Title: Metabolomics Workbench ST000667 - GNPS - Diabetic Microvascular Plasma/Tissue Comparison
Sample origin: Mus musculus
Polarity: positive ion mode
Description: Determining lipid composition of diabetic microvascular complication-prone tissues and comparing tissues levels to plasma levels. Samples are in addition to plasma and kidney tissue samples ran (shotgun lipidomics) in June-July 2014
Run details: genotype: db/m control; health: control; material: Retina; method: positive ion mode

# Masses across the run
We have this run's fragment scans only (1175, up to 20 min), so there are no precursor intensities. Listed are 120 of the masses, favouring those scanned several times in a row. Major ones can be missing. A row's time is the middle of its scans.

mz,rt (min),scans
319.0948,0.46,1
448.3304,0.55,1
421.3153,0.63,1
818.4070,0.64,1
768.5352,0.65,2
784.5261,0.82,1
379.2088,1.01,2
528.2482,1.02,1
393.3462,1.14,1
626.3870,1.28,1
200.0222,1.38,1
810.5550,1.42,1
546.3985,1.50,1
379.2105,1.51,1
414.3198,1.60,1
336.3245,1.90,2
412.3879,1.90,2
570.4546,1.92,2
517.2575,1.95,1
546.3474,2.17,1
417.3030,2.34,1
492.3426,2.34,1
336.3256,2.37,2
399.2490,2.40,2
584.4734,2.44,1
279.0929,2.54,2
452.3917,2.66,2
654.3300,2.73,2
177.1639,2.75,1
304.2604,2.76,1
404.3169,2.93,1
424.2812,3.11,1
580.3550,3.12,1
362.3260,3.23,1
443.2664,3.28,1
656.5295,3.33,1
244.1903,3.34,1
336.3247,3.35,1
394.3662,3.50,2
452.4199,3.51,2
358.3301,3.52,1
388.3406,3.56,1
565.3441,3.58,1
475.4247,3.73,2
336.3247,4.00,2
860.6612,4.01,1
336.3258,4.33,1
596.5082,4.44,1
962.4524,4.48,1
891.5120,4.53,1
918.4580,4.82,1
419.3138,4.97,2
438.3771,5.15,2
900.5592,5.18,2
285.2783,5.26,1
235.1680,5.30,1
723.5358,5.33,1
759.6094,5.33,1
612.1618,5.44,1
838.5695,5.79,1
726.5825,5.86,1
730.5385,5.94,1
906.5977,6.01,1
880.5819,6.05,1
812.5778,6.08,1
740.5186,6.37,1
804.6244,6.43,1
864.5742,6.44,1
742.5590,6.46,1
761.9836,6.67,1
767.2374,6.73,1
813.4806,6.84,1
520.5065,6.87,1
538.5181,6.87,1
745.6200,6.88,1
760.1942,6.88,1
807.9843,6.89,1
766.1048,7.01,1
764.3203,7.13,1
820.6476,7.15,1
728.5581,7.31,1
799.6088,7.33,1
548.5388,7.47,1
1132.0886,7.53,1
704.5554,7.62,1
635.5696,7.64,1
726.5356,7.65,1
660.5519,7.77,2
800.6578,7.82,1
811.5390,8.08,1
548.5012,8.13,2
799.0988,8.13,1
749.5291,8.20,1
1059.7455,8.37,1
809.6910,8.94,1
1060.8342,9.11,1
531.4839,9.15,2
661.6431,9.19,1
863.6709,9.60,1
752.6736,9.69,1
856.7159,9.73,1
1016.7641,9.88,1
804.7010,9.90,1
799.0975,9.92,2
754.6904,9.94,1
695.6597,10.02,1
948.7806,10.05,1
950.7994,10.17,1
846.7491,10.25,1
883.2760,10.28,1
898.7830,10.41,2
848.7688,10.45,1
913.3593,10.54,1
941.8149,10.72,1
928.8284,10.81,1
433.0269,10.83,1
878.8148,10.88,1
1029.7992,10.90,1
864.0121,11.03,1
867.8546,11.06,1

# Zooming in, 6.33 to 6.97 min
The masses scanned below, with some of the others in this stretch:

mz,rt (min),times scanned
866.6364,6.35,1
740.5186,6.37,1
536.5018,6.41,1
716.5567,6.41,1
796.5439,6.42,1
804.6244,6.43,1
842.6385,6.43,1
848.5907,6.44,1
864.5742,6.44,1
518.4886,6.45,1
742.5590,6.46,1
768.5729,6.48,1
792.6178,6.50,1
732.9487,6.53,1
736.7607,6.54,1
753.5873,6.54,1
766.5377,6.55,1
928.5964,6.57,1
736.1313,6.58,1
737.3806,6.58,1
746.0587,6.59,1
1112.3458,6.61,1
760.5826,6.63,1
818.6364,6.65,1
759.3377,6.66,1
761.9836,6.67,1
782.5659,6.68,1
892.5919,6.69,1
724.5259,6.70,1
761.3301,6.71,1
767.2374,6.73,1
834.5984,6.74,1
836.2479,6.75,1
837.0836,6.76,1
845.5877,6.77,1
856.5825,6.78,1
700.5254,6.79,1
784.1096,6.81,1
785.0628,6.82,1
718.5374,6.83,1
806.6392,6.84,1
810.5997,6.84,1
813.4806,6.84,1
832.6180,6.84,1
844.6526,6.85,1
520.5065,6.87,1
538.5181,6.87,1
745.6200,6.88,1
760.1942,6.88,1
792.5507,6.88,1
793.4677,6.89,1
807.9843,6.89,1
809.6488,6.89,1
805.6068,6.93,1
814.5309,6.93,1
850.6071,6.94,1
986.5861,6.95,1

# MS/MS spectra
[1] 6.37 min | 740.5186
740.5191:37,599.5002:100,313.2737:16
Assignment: Lipid: PE 36:4 (C41H74NO8P, [M+H]+).
Peaks: m/z 740.5191 C41H75NO8P+ precursor; m/z 599.5002 C39H67O4+; m/z 313.2737 C19H37O3+

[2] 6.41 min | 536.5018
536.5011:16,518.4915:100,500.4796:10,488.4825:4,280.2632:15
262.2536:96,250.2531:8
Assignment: Ion C34H66NO3+, likely [M+H]+ of C34H65NO3; structure open. Estimated probability 1.00. Likely class: Sphingolipids.
Peaks: m/z 536.5011 C34H66NO3+ precursor; m/z 518.4915 C34H64NO2+ (loss of H2O); m/z 500.4796 C34H62NO+ (loss of 2 H2O); m/z 280.2632 C18H34NO+; m/z 262.2536 C18H32N+; m/z 250.2531 C17H32N+

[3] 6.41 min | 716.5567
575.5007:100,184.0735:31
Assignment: Probably PC O-32:2, C40H78NO7P, as [M+H]+. Estimated probability 0.77.
Peaks: m/z 575.5007 C37H67O4+; m/z 184.0735 C5H15NO4P+

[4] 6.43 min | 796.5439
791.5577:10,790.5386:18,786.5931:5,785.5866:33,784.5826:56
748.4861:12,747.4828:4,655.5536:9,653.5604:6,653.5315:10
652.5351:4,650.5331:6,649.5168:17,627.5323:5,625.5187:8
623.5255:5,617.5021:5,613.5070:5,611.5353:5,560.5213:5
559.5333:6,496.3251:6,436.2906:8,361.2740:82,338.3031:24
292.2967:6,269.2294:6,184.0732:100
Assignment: Tentatively the lipid PS O-38:5 (C44H78NO9P, [M+H]+). Estimated probability 0.61.
Peaks: m/z 748.4861 C42H71NO8P+; m/z 650.5331 C39H72NO6+; m/z 627.5323 C41H71O4+; m/z 623.5255 C38H71O6+; m/z 361.2740 C23H37O3+; m/z 338.3031 C21H40NO2+; m/z 184.0732 C5H15NO4P+

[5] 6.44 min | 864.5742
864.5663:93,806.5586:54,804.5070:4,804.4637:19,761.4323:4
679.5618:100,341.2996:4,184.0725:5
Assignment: Fragments are those of a phosphatidylserine. Mass fits PS 42:6, C48H82NO10P, as [M+H]+. Only the total of carbons and double bonds is known.

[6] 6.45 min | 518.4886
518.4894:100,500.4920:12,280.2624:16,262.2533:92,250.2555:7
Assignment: Appears at about the same time as scan 2, and the two masses fit one molecule, C34H65NO3, as [M+H]+ there and [M+H-H2O]+ here. The ion is then C34H64NO2+.
Peaks: m/z 518.4894 C34H64NO2+ precursor; m/z 280.2624 C18H34NO+; m/z 262.2533 C18H32N+

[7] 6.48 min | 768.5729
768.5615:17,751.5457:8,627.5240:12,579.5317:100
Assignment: Lipid: PG 34:0 (C40H79O10P, [M+NH4]+).
Peaks: m/z 751.5457 C40H80O10P+ (loss of NH3); m/z 579.5317 C37H71O4+

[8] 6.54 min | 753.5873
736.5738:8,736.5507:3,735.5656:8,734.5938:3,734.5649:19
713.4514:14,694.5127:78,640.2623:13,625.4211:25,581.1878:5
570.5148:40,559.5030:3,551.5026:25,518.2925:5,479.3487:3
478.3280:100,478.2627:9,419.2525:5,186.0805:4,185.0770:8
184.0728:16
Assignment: Probably SM 36:1;O2, C41H83N2O6P, as [M+Na]+. This scan alone may not settle the call. Estimated probability 0.83.
Peaks: m/z 694.5127 C38H74NNaO6P+ (loss of C3H9N)

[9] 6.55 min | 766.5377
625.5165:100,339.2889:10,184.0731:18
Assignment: Composition C43H77NO8P+; not identified further.

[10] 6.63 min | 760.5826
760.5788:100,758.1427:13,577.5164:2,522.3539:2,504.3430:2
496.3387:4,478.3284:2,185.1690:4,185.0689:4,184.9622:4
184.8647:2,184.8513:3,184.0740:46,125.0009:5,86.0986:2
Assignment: Lipid: PC 34:1 (C42H82NO8P, [M+H]+). Only the total of carbons and double bonds is known.
Peaks: m/z 760.5788 C42H83NO8P+ precursor; m/z 577.5164 C37H69O4+; m/z 522.3539 C26H53NO7P+; m/z 504.3430 C26H51NO6P+; m/z 496.3387 C24H51NO7P+; m/z 184.0740 C5H15NO4P+; m/z 125.0009 C2H6O4P+

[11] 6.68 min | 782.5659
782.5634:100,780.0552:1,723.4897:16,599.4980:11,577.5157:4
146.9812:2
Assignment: Elutes with scan 10, and the two masses fit one molecule, C42H82NO8P, as [M+H]+ there and [M+Na]+ here. Probably PC 34:1, C42H82NO8P, as [M+Na]+. Estimated probability 0.79.
Peaks: m/z 782.5634 C42H82NNaO8P+ precursor; m/z 723.4897 C39H73NaO8P+ (loss of C3H9N); m/z 146.9812 C2H5NaO4P+

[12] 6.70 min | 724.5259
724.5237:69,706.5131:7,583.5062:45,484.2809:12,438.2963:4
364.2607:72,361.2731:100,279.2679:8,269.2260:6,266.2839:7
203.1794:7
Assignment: Tentatively the lipid PE O-36:5 (C41H74NO7P, [M+H]+). Estimated probability 0.59.
Peaks: m/z 724.5237 C41H75NO7P+ precursor; m/z 706.5131 C41H73NO6P+ (loss of H2O); m/z 583.5062 C39H67O3+; m/z 484.2809 C25H43NO6P+; m/z 361.2731 C23H37O3+; m/z 279.2679 C19H35O+; m/z 269.2260 C20H29+; m/z 266.2839 C18H36N+; m/z 203.1794 C15H23+

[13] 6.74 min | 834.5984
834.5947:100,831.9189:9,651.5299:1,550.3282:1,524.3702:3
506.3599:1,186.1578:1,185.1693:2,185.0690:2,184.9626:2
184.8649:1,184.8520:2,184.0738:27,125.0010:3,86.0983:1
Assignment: Lipid: PC 40:6 (C48H84NO8P, [M+H]+).
Peaks: m/z 834.5947 C48H85NO8P+ precursor; m/z 550.3282 C30H49NO6P+; m/z 184.0738 C5H15NO4P+; m/z 125.0010 C2H6O4P+

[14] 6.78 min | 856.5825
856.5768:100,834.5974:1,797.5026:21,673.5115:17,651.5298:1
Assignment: Comes out with scan 13, and the two masses fit one molecule, C48H84NO8P, as [M+H]+ there and [M+Na]+ here. The ion is then C48H84NNaO8P+.

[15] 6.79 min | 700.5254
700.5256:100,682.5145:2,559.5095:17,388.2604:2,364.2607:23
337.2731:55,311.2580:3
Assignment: Tentatively the lipid PE O-34:3 (C39H74NO7P, [M+H]+). Estimated probability 0.57.
Peaks: m/z 700.5256 C39H75NO7P+ precursor; m/z 682.5145 C39H73NO6P+ (loss of H2O); m/z 559.5095 C37H67O3+; m/z 337.2731 C21H37O3+; m/z 311.2580 C19H35O3+

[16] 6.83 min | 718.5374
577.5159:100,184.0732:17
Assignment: Composition C39H77NO8P+; not identified further. Estimated probability 1.00. Likely class: Glycerophospholipids.
Peaks: m/z 577.5159 C37H69O4+; m/z 184.0732 C5H15NO4P+

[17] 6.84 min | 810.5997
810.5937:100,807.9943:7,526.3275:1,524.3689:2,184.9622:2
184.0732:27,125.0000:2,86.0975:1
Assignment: Level 3: PC 38:4 | C46H84NO8P | [M+H]+.
Peaks: m/z 810.5937 C46H85NO8P+ precursor; m/z 524.3689 C26H55NO7P+; m/z 184.0732 C5H15NO4P+; m/z 125.0000 C2H6O4P+

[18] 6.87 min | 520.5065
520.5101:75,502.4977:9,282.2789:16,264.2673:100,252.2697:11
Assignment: Composition C34H66NO2+; not identified further. Estimated probability 1.00. Likely class: Sphingolipids.
Peaks: m/z 520.5101 C34H66NO2+ precursor; m/z 502.4977 C34H64NO+ (loss of H2O); m/z 282.2789 C18H36NO+; m/z 264.2673 C18H34N+; m/z 252.2697 C17H34N+

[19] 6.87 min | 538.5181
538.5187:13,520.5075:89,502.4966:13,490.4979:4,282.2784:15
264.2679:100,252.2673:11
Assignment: [M+H]+ of Cer 18:1;O2/16:0, C34H67NO3 (rule-based lipid annotation). Double-bond positions are not determined.
Peaks: m/z 538.5187 C34H68NO3+ precursor; m/z 520.5075 C34H66NO2+ (loss of H2O); m/z 502.4966 C34H64NO+ (loss of 2 H2O); m/z 282.2784 C18H36NO+; m/z 264.2679 C18H34N+; m/z 252.2673 C17H34N+

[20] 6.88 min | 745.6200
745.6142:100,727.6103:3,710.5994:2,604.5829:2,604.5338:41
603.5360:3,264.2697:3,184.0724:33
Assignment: Lipid: SM 37:1;O2 (C42H85N2O6P, [M+H]+). Only the total of carbons and double bonds is known.
Peaks: m/z 745.6142 C42H86N2O6P+ precursor; m/z 727.6103 C42H84N2O5P+ (loss of H2O); m/z 264.2697 C18H34N+; m/z 184.0724 C5H15NO4P+

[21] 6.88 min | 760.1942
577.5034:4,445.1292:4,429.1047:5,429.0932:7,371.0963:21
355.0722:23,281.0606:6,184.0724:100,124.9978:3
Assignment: Likely siloxane background ion. This scan alone may not settle the call. Estimated probability 0.93.

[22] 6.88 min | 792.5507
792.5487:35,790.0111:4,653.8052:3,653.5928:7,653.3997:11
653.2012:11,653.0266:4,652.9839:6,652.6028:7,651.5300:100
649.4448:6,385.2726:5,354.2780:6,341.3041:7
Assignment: phosphatidylethanolamine; PE 40:6; C45H78NO8P; [M+H]+. Only the total of carbons and double bonds is known.
Peaks: m/z 792.5487 C45H79NO8P+ precursor; m/z 652.6028 C44H78NO2+; m/z 341.3041 C21H41O3+

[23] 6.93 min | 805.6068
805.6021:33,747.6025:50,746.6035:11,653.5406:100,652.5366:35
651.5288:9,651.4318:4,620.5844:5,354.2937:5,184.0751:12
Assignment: Ion formula probably C48H86O7P+. This ion alone may not settle the call. Estimated probability 0.55.
Peaks: m/z 805.6021 C48H86O7P+ precursor; m/z 747.6025 C46H84O5P+ (loss of C2H2O2); m/z 651.5288 C36H76O7P+

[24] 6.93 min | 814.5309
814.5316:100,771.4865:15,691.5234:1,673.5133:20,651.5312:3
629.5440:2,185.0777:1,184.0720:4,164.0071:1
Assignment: Comes out with scan 22, and the two masses fit one molecule, C45H78NO8P, as [M+H]+ there and [M+Na]+ here. That would make the ion C45H78NNaO8P+.
Peaks: m/z 814.5316 C45H78NNaO8P+ precursor; m/z 771.4865 C42H71NNaO8P+•; m/z 164.0071 C2H8NNaO4P+

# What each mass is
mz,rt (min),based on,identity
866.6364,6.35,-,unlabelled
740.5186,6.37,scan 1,"PE 36:4, C41H74NO8P [M+H]+"
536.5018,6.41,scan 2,probably C34H65NO3 [M+H]+
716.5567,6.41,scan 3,"likely PC O-32:2, C40H78NO7P [M+H]+"
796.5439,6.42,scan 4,"tentatively PS O-38:5, C44H78NO9P [M+H]+"
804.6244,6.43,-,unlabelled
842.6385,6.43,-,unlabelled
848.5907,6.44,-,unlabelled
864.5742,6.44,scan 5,"PS 42:6, C48H82NO10P [M+H]+"
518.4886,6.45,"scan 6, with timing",probably [M+H-H2O]+ of the molecule that gives 536.5018 (C34H65NO3)
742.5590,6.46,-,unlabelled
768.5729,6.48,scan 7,"PG 34:0 or its isomer BMP, C40H79O10P [M+NH4]+"
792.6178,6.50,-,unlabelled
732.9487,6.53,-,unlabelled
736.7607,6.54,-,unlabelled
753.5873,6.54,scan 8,"likely SM 36:1;O2, C41H83N2O6P [M+Na]+"
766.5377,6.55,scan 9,probably C43H77NO8P+
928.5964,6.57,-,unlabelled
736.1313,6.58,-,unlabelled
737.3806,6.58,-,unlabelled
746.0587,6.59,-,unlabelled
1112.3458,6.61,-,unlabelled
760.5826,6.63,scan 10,"PC 34:1, C42H82NO8P [M+H]+"
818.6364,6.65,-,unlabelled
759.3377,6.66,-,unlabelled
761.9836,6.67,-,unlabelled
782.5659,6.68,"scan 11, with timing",probably [M+Na]+ of the molecule that gives 760.5826 (PC 34:1)
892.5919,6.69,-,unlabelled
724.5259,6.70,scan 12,"tentatively PE O-36:5, C41H74NO7P [M+H]+"
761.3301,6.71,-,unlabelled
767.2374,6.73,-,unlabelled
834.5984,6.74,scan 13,"PC 40:6, C48H84NO8P [M+H]+"
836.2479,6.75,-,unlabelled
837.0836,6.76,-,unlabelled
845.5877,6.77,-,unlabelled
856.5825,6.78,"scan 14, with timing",probably [M+Na]+ of the molecule that gives 834.5984 (PC 40:6)
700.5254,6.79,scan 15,"tentatively PE O-34:3, C39H74NO7P [M+H]+"
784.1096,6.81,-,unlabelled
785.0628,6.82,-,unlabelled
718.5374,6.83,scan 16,C39H77NO8P+
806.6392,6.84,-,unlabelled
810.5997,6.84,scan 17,"PC 38:4, C46H84NO8P [M+H]+"
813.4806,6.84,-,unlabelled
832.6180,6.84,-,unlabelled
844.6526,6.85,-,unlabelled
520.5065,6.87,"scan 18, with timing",probably [M+H-H2O]+ of the molecule that gives 538.5181 (Cer 18:1;O2/16:0)
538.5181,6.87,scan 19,"Cer 18:1;O2/16:0, C34H67NO3 [M+H]+"
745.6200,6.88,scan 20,"SM 37:1;O2, C42H85N2O6P [M+H]+"
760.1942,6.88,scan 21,probably a siloxane background ion
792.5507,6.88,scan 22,"PE 40:6, C45H78NO8P [M+H]+"
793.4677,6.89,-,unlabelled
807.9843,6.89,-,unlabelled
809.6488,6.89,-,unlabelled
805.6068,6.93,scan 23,tentatively C48H86O7P+
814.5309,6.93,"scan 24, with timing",probably [M+Na]+ of the molecule that gives 792.5507 (PE 40:6)
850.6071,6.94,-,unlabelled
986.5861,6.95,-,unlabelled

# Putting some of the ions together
- At 6.41 min, 2 masses probably come from one molecule, C34H65NO3: 536.5018 [M+H]+ and 518.4886 [M+H-H2O]+.
- At 6.63 min, 2 masses probably come from one molecule, PC 34:1 (C42H82NO8P): 760.5826 [M+H]+ and 782.5659 [M+Na]+.
- At 6.74 min, 2 masses probably come from one molecule, PC 40:6 (C48H84NO8P): 834.5984 [M+H]+ and 856.5825 [M+Na]+.
- At 6.87 min, 2 masses probably come from one molecule, Cer 18:1;O2/16:0 (C34H67NO3): 538.5181 [M+H]+ and 520.5065 [M+H-H2O]+.
- At 6.88 min, 2 masses probably come from one molecule, PE 40:6 (C45H78NO8P): 792.5507 [M+H]+ and 814.5309 [M+Na]+.